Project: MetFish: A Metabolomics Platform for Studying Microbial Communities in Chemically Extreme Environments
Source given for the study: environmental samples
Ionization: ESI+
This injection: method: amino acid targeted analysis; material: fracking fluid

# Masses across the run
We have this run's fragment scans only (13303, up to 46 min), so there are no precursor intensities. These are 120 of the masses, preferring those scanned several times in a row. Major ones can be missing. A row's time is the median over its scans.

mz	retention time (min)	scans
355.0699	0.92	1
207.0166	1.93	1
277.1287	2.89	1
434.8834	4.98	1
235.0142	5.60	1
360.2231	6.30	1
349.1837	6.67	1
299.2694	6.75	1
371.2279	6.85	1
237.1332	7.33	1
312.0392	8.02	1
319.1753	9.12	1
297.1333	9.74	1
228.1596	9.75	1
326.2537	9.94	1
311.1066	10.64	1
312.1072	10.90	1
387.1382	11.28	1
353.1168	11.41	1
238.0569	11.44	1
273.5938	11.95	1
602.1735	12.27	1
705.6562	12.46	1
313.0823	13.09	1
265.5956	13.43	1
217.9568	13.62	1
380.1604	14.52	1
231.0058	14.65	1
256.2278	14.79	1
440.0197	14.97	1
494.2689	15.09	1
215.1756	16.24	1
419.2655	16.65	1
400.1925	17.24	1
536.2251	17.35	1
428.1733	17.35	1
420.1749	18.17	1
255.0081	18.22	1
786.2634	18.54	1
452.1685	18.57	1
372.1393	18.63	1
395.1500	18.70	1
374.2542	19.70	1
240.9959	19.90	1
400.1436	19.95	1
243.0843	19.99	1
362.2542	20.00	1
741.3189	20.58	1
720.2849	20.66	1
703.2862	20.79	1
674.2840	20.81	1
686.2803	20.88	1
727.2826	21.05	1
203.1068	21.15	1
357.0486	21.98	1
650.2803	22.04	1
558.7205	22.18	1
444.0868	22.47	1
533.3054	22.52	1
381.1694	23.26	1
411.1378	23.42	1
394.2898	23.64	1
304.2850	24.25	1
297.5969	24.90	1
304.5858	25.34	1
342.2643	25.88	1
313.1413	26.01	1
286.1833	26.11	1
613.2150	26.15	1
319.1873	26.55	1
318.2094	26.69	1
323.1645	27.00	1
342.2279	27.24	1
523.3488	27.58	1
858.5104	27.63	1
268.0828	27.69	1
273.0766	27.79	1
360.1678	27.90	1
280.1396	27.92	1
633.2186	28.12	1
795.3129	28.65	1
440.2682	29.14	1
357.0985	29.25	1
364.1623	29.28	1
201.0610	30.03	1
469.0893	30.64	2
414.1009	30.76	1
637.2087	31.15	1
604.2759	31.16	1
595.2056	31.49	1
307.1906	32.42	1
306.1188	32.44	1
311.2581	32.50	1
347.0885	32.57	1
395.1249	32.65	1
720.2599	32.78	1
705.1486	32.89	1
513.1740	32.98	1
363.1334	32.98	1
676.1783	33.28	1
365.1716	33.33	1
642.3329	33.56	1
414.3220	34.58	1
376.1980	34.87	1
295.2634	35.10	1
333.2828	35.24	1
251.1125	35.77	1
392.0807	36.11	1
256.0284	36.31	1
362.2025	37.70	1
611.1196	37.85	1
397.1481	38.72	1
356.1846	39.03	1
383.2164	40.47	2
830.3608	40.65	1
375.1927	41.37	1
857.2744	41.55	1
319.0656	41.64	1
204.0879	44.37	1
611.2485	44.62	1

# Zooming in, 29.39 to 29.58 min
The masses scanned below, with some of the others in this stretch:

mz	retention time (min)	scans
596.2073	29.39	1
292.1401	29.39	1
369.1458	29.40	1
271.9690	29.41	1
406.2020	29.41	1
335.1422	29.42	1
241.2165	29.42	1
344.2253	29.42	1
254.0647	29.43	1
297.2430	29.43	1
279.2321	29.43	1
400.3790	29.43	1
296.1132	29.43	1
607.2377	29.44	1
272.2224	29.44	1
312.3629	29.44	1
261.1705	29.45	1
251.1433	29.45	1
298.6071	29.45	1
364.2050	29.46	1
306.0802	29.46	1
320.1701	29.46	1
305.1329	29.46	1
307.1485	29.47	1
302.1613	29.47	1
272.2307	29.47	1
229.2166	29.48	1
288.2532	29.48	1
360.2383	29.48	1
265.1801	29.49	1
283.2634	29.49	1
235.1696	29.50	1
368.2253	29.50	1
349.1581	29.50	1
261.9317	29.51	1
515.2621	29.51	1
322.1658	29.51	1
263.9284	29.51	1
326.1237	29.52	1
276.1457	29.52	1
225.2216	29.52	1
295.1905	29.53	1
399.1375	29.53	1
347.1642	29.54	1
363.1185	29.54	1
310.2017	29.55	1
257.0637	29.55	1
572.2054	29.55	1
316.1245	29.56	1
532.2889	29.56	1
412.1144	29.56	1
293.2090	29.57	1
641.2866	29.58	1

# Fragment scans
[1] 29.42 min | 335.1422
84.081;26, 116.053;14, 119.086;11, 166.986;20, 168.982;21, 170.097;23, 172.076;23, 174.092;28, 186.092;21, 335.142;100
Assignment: Tentatively 1-[5-(dimethylamino)naphthalen-1-yl]sulfonylpiperidin-3-ol, CN(C)c1cccc2c(S(=O)(=O)N3CCCC(O)C3)cccc12 or a related isomer (C17H22N2O3S, [M+H]+). Estimated probability 0.52. Class: Naphthalenes.
Annotated peaks: 84.081 C5H10N+ | 116.053 C5H10NS+ | 119.086 C9H11+ | 172.076 C11H10NO+ | 186.092 C12H12NO+ | 335.142 C17H23N2O3S+ (precursor)
Structure candidates for C17H22N2O3S [M+H]+, most likely first: 1-[5-(dimethylamino)naphthalen-1-yl]sulfonylpiperidin-3-ol, CN(C)c1cccc2c(S(=O)(=O)N3CCCC(O)C3)cccc12, p=41% | 1-[5-(dimethylamino)naphthalen-1-yl]sulfonylpiperidin-4-ol, CN(C)c1cccc2c(S(=O)(=O)N3CCC(O)CC3)cccc12, p=17% | CN(C)c1cccc2c(S(=O)(=O)N3CCCC3CO)cccc12, p=4% | other, p=38%

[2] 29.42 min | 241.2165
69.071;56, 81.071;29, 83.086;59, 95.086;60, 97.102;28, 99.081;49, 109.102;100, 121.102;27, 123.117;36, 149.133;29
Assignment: The ion is C15H29O2+. Estimated probability 0.99.
Annotated peaks: 69.071 C5H9+ | 81.071 C6H9+ | 83.086 C6H11+ | 95.086 C7H11+ | 97.102 C7H13+ | 99.081 C6H11O+ | 109.102 C8H13+ | 121.102 C9H13+ | 123.117 C9H15+

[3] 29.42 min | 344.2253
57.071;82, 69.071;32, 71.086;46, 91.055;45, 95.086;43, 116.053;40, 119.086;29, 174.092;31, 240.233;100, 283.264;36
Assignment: C18H34NO3S+; most likely C18H33NO3S as [M+H]+. No structure assigned. Estimated probability 0.78.
Annotated peaks: 57.071 C4H9+ | 69.071 C5H9+ | 71.086 C5H11+ | 91.055 C7H7+ | 95.086 C7H11+ | 116.053 C5H10NS+ | 119.086 C9H11+ | 240.233 C15H30NO+

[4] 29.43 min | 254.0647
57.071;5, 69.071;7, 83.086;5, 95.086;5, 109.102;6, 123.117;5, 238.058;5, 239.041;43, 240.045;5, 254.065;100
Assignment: Tentatively 5-(dimethylamino)naphthalene-1-sulfonyl fluoride, CN(C)c1cccc2c(S(=O)(=O)F)cccc12 (C12H12FNO2S, [M+H]+). A better scan would help confirm this. Estimated probability 0.63.
Annotated peaks: 57.071 C4H9+ | 69.071 C5H9+ | 83.086 C6H11+ | 95.086 C7H11+ | 239.041 C11H10FNO2S+• | 254.065 C12H13FNO2S+ (precursor)
Structure candidates for C12H12FNO2S [M+H]+, most likely first: 5-(dimethylamino)naphthalene-1-sulfonyl fluoride, CN(C)c1cccc2c(S(=O)(=O)F)cccc12, p=63% | other, p=37%

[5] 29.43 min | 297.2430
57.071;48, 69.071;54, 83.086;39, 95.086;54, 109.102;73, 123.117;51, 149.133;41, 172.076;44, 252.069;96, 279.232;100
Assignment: The ion is C18H33O3+. Estimated probability 1.00.
Annotated peaks: 57.071 C4H9+ | 69.071 C5H9+ | 83.086 C6H11+ | 95.086 C7H11+ | 109.102 C8H13+ | 123.117 C9H15+ | 149.133 C11H17+ | 279.232 C18H31O2+ loss of H2O

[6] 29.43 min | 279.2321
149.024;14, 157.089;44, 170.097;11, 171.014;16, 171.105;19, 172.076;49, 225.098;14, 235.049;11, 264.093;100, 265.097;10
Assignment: The ion is C18H31O2+. This ion alone may not settle the call.

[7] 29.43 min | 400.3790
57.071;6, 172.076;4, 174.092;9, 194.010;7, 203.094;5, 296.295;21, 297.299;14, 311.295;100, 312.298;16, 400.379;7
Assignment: The ion is C24H50NO3+. Estimated probability 1.00.
Annotated peaks: 57.071 C4H9+ | 296.295 C19H38NO+ | 311.295 C20H39O2+ loss of C4H11NO | 400.379 C24H50NO3+ (precursor)
Structure candidates for C24H50NO3 [M]+, most likely first: 2-hydroxyethyl-dimethyl-(2-octadecanoyloxyethyl)azanium, CCCCCCCCCCCCCCCCCC(=O)OCC[N+](C)(C)CCO, p=27% | other, p=73%

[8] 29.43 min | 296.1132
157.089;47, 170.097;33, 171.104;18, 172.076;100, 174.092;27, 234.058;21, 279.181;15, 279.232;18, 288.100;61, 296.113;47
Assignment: No annotation.

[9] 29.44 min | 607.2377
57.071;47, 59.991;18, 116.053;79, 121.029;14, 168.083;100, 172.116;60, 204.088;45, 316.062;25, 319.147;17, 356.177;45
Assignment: Small ions: 57.071 C4H9+.

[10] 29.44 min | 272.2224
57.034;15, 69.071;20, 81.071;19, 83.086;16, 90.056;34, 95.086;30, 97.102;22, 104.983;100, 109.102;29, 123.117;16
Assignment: C15H30NO3+; most likely C15H29NO3 as [M+H]+. No structure assigned. Estimated probability 0.86.
Annotated peaks: 57.034 C3H5O+ | 69.071 C5H9+ | 81.071 C6H9+ | 83.086 C6H11+ | 90.056 C3H8NO2+ | 95.086 C7H11+ | 97.102 C7H13+ | 109.102 C8H13+ | 123.117 C9H15+
Structure candidates for C15H29NO3 [M+H]+, most likely first: 2-(dodecanoylamino)propanoic acid, CCCCCCCCCCCC(=O)NC(C)C(=O)O, p=18% | N-Dodecanoyl-N-methylglycine, CCCCCCCCCCCC(=O)N(C)CC(=O)O, p=6% | other, p=76%

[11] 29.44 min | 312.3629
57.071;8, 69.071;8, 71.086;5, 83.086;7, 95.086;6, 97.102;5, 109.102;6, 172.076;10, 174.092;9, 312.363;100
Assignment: Small ions: 109.102 C8H13+, 97.102 C7H13+, 95.086 C7H11+, 83.086 C6H11+, 71.086 C5H11+, 69.071 C5H9+, 57.071 C4H9+.

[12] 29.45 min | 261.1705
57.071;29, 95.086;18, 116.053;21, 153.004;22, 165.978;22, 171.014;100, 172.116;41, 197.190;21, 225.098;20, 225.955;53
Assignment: Small ions: 95.086 C7H11+, 57.071 C4H9+.

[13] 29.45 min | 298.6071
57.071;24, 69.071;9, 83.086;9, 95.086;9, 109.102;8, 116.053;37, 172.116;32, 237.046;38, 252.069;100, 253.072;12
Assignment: Small ions: 95.086 C7H11+, 83.086 C6H11+, 69.071 C5H9+, 57.071 C4H9+.

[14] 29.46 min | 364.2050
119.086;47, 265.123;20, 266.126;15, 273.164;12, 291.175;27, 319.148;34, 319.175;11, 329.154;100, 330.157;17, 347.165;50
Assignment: Mass differences fit C2H7N to 319.148. Small ions: 119.086 C9H11+.

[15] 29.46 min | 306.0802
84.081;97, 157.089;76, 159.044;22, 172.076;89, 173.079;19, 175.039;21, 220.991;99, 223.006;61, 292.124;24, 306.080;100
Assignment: Ranked ion formulas (unconfirmed): C15H16NO4S+ 0.87. If right, neutral C15H15NO4S, [M+H]+. If C15H16NO4S+: assigned ions: 223.006 C10H7O4S+, 175.039 C10H7O3+, 172.076 C11H10NO+, 159.044 C10H7O2+, 84.081 C5H10N+.

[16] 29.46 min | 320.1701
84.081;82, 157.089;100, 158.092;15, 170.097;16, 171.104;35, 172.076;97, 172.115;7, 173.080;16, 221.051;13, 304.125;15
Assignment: Small ions: 84.081 C5H10N+. Ranked ion formulas (unconfirmed): C14H26NO7+ 0.35.

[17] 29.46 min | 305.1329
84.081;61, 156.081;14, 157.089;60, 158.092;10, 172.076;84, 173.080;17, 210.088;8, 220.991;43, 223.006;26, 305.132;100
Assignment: C16H21N2O2S+; most likely C16H20N2O2S as [M+H]+. No structure assigned. Estimated probability 0.97.
Annotated peaks: 84.081 C5H10N+ | 156.081 C11H10N+ | 157.089 C11H11N+• | 172.076 C11H10NO+ | 305.132 C16H21N2O2S+ (precursor)

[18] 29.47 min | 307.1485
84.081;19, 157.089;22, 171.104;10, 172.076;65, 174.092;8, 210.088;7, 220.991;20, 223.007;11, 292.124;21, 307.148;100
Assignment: C16H23N2O2S+; most likely C16H22N2O2S as [M+H]+. No structure assigned. Estimated probability 0.94. Class: Naphthalenes.
Annotated peaks: 84.081 C5H10N+ | 157.089 C11H11N+• | 172.076 C11H10NO+ | 292.124 C15H20N2O2S+• | 307.148 C16H23N2O2S+ (precursor)

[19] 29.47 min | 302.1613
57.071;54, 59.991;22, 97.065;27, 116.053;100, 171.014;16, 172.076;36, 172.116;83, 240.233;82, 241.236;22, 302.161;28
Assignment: Small ions: 97.065 C6H9O+, 57.071 C4H9+.

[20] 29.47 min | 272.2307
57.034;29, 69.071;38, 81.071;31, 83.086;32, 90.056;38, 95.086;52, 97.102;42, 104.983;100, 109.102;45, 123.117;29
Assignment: The ion is C16H31O3+. What was isolated is the M+1 isotope of that ion. Estimated probability 0.92.

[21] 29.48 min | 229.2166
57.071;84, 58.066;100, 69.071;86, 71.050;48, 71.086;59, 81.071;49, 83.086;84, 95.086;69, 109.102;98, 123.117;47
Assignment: The ion is C14H29O2+. Estimated probability 1.00.
Annotated peaks: 57.071 C4H9+ | 69.071 C5H9+ | 71.050 C4H7O+ | 71.086 C5H11+ | 81.071 C6H9+ | 83.086 C6H11+ | 95.086 C7H11+ | 109.102 C8H13+ | 123.117 C9H15+

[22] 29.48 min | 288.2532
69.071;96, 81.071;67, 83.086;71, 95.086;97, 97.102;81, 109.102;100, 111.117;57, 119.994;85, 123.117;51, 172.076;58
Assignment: The ion is C16H34NO3+. Estimated probability 0.98.
Annotated peaks: 69.071 C5H9+ | 81.071 C6H9+ | 83.086 C6H11+ | 95.086 C7H11+ | 97.102 C7H13+ | 109.102 C8H13+ | 111.117 C8H15+ | 123.117 C9H15+

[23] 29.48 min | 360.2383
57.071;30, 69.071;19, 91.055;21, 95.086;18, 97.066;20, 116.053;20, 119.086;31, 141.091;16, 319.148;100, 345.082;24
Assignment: Tentative composition C18H34NO6+. Estimated probability 0.54.
Annotated peaks: 57.071 C4H9+ | 69.071 C5H9+ | 91.055 C7H7+ | 95.086 C7H11+ | 97.066 C6H9O+ | 119.086 C9H11+ | 141.091 C8H13O2+

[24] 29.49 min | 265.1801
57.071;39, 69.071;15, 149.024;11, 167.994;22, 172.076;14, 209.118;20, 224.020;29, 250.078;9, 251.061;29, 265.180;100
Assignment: The ion is C16H25O3+.

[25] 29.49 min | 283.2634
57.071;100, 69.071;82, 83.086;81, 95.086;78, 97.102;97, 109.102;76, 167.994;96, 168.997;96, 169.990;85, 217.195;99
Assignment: The ion is C18H35O2+. Estimated probability 1.00. Class: Fatty Acyls.
Annotated peaks: 57.071 C4H9+ | 69.071 C5H9+ | 83.086 C6H11+ | 95.086 C7H11+ | 97.102 C7H13+ | 109.102 C8H13+ | 217.195 C16H25+

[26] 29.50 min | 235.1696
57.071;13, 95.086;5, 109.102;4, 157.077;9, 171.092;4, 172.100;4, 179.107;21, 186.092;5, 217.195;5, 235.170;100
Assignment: The ion is C15H23O2+. Estimated probability 1.00.
Annotated peaks: 57.071 C4H9+ | 95.086 C7H11+ | 109.102 C8H13+ | 179.107 C11H15O2+ loss of C4H8 | 235.170 C15H23O2+ (precursor)
Structure candidates for C15H22O2 [M+H]+, most likely first: Petasol, C=C(C)C1CC2(C)C(=CC1=O)CCC(O)C2C, p=34% | other, p=66%

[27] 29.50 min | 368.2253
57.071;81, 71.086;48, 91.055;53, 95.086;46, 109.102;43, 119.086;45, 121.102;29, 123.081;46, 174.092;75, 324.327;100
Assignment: Small ions: 123.081 C8H11O+, 121.102 C9H13+, 119.086 C9H11+, 109.102 C8H13+, 95.086 C7H11+, 91.055 C7H7+, 71.086 C5H11+, 57.071 C4H9+.

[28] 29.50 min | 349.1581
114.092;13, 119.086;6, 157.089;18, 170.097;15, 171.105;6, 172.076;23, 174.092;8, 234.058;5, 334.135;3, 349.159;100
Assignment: Tentatively COCC1CCCN1S(=O)(=O)c1cccc2c(N(C)C)cccc12 or a related isomer (C18H24N2O3S, [M+H]+). Estimated probability 0.52.
Annotated peaks: 114.092 C6H12NO+ | 119.086 C9H11+ | 157.089 C11H11N+• | 172.076 C11H10NO+ | 349.159 C18H25N2O3S+ (precursor)
Structure candidates for C18H24N2O3S [M+H]+, most likely first: COCC1CCCN1S(=O)(=O)c1cccc2c(N(C)C)cccc12, p=32% | other, p=68%

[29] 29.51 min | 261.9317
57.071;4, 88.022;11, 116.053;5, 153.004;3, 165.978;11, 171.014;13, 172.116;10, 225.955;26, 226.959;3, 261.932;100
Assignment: Tentative composition C9H6Cl2NS2+.

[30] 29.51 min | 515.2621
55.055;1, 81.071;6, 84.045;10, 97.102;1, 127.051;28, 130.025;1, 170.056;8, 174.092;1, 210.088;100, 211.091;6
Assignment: Tentative composition C25H35N6O6+. Estimated probability 0.59.
Annotated peaks: 81.071 C6H9+ | 84.045 C4H6NO+ | 127.051 C5H7N2O2+ | 170.056 C6H8N3O3+ | 210.088 C9H12N3O3+
Structure candidates for C25H34N6O6 [M+H]+, most likely first: C=CCn1c(=O)n(CC=C)c(=O)n(C(C)(C)CC(C)(C)n2c(=O)n(CC=C)c(=O)n(CC=C)c2=O)c1=O, p=43% | C=CCOc1nc(OCC=C)nc(OC(CCC)(CCC)Oc2nc(OCC=C)nc(OCC=C)n2)n1, p=6% | other, p=51%

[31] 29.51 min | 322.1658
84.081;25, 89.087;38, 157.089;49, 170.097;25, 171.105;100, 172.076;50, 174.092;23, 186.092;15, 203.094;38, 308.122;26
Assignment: Ranked ion formulas (unconfirmed): C17H24NO5+ 0.79. If C17H24NO5+: assigned product ions: 186.092 C12H12NO+, 172.076 C11H10NO+, 84.081 C5H10N+.

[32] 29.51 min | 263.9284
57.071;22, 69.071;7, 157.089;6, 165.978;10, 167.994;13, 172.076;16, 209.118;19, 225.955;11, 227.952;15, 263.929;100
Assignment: Tentative composition C9H6Cl2NS2+. What was isolated is the M+2 isotope of that ion.

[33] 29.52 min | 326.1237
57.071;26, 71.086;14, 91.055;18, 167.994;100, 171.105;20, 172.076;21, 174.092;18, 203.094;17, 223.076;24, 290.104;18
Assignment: Formula only (level 4): C15H19NO7, [M+H]+.
Annotated peaks: 57.071 C4H9+ | 71.086 C5H11+ | 91.055 C7H7+ | 172.076 C11H10NO+ | 203.094 C12H13NO2+• | 290.104 C15H16NO5+ loss of 2 H2O

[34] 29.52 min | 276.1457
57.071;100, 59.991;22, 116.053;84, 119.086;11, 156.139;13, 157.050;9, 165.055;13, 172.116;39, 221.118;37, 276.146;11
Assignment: Tentative composition C13H26NOS2+. A better scan would help confirm this. Estimated probability 0.80.
Annotated peaks: 57.071 C4H9+ | 59.991 CH2NS+ | 116.053 C5H10NS+ | 119.086 C9H11+ | 156.139 C9H18NO+ | 172.116 C9H18NS+ | 276.146 C13H26NOS2+ (precursor)
Structure candidates for C13H25NOS2 [M+H]+, most likely first: CCCCN(CCCC)C(=S)SCCC(C)=O (in silico), p=15% | other, p=85%

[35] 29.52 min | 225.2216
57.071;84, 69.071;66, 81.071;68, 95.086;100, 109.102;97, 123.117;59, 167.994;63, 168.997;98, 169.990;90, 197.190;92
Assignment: The ion is C15H29O+. Estimated probability 0.99.
Annotated peaks: 57.071 C4H9+ | 69.071 C5H9+ | 81.071 C6H9+ | 95.086 C7H11+ | 109.102 C8H13+ | 123.117 C9H15+ | 197.190 C13H25O+ loss of C2H4

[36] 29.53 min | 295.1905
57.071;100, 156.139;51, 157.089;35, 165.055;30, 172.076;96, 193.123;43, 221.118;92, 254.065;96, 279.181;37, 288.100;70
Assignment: The ion is C17H27O4+. Estimated probability 0.93.
Annotated peaks: 57.071 C4H9+ | 165.055 C9H9O3+ | 193.123 C12H17O2+ | 221.118 C13H17O3+ loss of C4H10O
Structure candidates for C17H26O4 [M+H]+, most likely first: Embelin, CCCCCCCCCCCC1=C(O)C(=O)C=C(O)C1=O, p=9% | CC(C)(C)C1=CC(O)(CCC(=O)O)C=C(C(C)(C)C)C1=O, p=8% | other, p=83%

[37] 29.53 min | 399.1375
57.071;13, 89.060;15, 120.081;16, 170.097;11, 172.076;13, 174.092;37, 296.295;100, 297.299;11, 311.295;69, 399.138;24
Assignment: The ion is C21H23N2O4S+. Much of the strong signal is not assigned to this ion.

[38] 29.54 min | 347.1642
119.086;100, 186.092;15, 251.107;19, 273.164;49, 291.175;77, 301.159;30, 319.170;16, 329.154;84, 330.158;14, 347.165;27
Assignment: C23H23O3+; most likely C23H22O3 as [M+H]+. No structure assigned. Estimated probability 0.74.
Annotated peaks: 119.086 C9H11+ | 251.107 C17H15O2+ loss of C6H8O | 273.164 C21H21+ loss of C2H2O3 | 291.175 C21H23O+ loss of C2O2 | 301.159 C22H21O+ loss of CH2O2 | 319.170 C22H23O2+ loss of CO | 329.154 C23H21O2+ loss of H2O | 347.165 C23H23O3+ (precursor)

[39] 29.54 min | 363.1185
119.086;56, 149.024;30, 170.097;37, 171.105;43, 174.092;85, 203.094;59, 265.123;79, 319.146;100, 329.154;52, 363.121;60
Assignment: Small ions: 119.086 C9H11+.

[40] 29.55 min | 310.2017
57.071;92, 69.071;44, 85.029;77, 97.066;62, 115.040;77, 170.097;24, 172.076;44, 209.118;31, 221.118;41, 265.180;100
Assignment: The ion is C17H28NO4+. Estimated probability 0.99.
Annotated peaks: 57.071 C4H9+ | 69.071 C5H9+ | 85.029 C4H5O2+ | 97.066 C6H9O+ | 115.040 C5H7O3+ | 209.118 C12H17O3+ | 221.118 C13H17O3+ loss of C4H11NO | 265.180 C16H25O3+ loss of CH3NO

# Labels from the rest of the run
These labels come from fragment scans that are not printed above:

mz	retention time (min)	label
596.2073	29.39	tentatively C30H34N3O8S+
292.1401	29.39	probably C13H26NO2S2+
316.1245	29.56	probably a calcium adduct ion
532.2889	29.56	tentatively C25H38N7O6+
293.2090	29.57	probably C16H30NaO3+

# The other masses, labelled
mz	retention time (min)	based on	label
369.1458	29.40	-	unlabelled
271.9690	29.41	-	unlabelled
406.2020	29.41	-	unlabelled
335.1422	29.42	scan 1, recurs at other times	tentatively 1-[5-(dimethylamino)naphthalen-1-yl]sulfonylpiperidin-3-ol or an isomer, C17H22N2O3S [M+H]+ (perhaps background, or a peak's tail)
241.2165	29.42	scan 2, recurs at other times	C15H29O2+ (perhaps background, or a peak's tail)
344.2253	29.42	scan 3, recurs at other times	probably C18H33NO3S [M+H]+ (perhaps background, or a peak's tail)
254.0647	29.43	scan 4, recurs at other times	tentatively 5-(dimethylamino)naphthalene-1-sulfonyl fluoride, C12H12FNO2S [M+H]+ (perhaps background, or a peak's tail)
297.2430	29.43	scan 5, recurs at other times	C18H33O3+ (perhaps background, or a peak's tail)
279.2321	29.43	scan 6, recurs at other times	probably C18H31O2+ (perhaps background, or a peak's tail)
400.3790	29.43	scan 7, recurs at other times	C24H50NO3+ (perhaps background, or a peak's tail)
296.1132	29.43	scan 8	unlabelled
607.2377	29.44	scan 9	unlabelled
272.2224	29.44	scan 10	probably C15H29NO3 [M+H]+
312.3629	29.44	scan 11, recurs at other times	unlabelled (perhaps background, or a peak's tail)
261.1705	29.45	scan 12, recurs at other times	unlabelled (perhaps background, or a peak's tail)
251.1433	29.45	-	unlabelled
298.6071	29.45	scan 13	unlabelled
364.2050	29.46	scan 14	unlabelled
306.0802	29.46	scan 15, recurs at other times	unlabelled (perhaps background, or a peak's tail)
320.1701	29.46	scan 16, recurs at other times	unlabelled (perhaps background, or a peak's tail)
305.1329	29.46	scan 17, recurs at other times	probably C16H20N2O2S [M+H]+ (perhaps background, or a peak's tail)
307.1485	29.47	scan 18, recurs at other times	probably C16H22N2O2S [M+H]+ (perhaps background, or a peak's tail)
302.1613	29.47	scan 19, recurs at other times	unlabelled (perhaps background, or a peak's tail)
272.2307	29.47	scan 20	perhaps an isotope peak of C16H31O3+
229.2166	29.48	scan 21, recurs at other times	C14H29O2+ (perhaps background, or a peak's tail)
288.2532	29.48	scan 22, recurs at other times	C16H34NO3+ (perhaps background, or a peak's tail)
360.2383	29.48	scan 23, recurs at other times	tentatively C18H34NO6+ (perhaps background, or a peak's tail)
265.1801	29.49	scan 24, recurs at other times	probably C16H25O3+ (perhaps background, or a peak's tail)
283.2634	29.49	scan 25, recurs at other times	C18H35O2+ (perhaps background, or a peak's tail)
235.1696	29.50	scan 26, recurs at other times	C15H23O2+ (perhaps background, or a peak's tail)
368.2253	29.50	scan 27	unlabelled
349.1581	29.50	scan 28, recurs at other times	tentatively COCC1CCCN1S(=O)(=O)c1cccc2c(N(C)C)cccc12 or an isomer, C18H24N2O3S [M+H]+ (perhaps background, or a peak's tail)
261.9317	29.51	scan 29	tentatively C9H6Cl2NS2+
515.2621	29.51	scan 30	tentatively C25H35N6O6+
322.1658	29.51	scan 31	unlabelled
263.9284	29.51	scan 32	perhaps an isotope peak of C9H6Cl2NS2+
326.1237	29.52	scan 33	probably C15H19NO7 [M+H]+
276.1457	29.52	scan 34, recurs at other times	tentatively C13H26NOS2+ (perhaps background, or a peak's tail)
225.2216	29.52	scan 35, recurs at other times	C15H29O+ (perhaps background, or a peak's tail)
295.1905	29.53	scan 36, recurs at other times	C17H27O4+ (perhaps background, or a peak's tail)
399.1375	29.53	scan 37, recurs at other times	probably C21H23N2O4S+ (the spectrum may be mixed) (perhaps background, or a peak's tail)
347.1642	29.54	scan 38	probably C23H22O3 [M+H]+
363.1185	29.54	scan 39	unlabelled
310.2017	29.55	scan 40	C17H28NO4+
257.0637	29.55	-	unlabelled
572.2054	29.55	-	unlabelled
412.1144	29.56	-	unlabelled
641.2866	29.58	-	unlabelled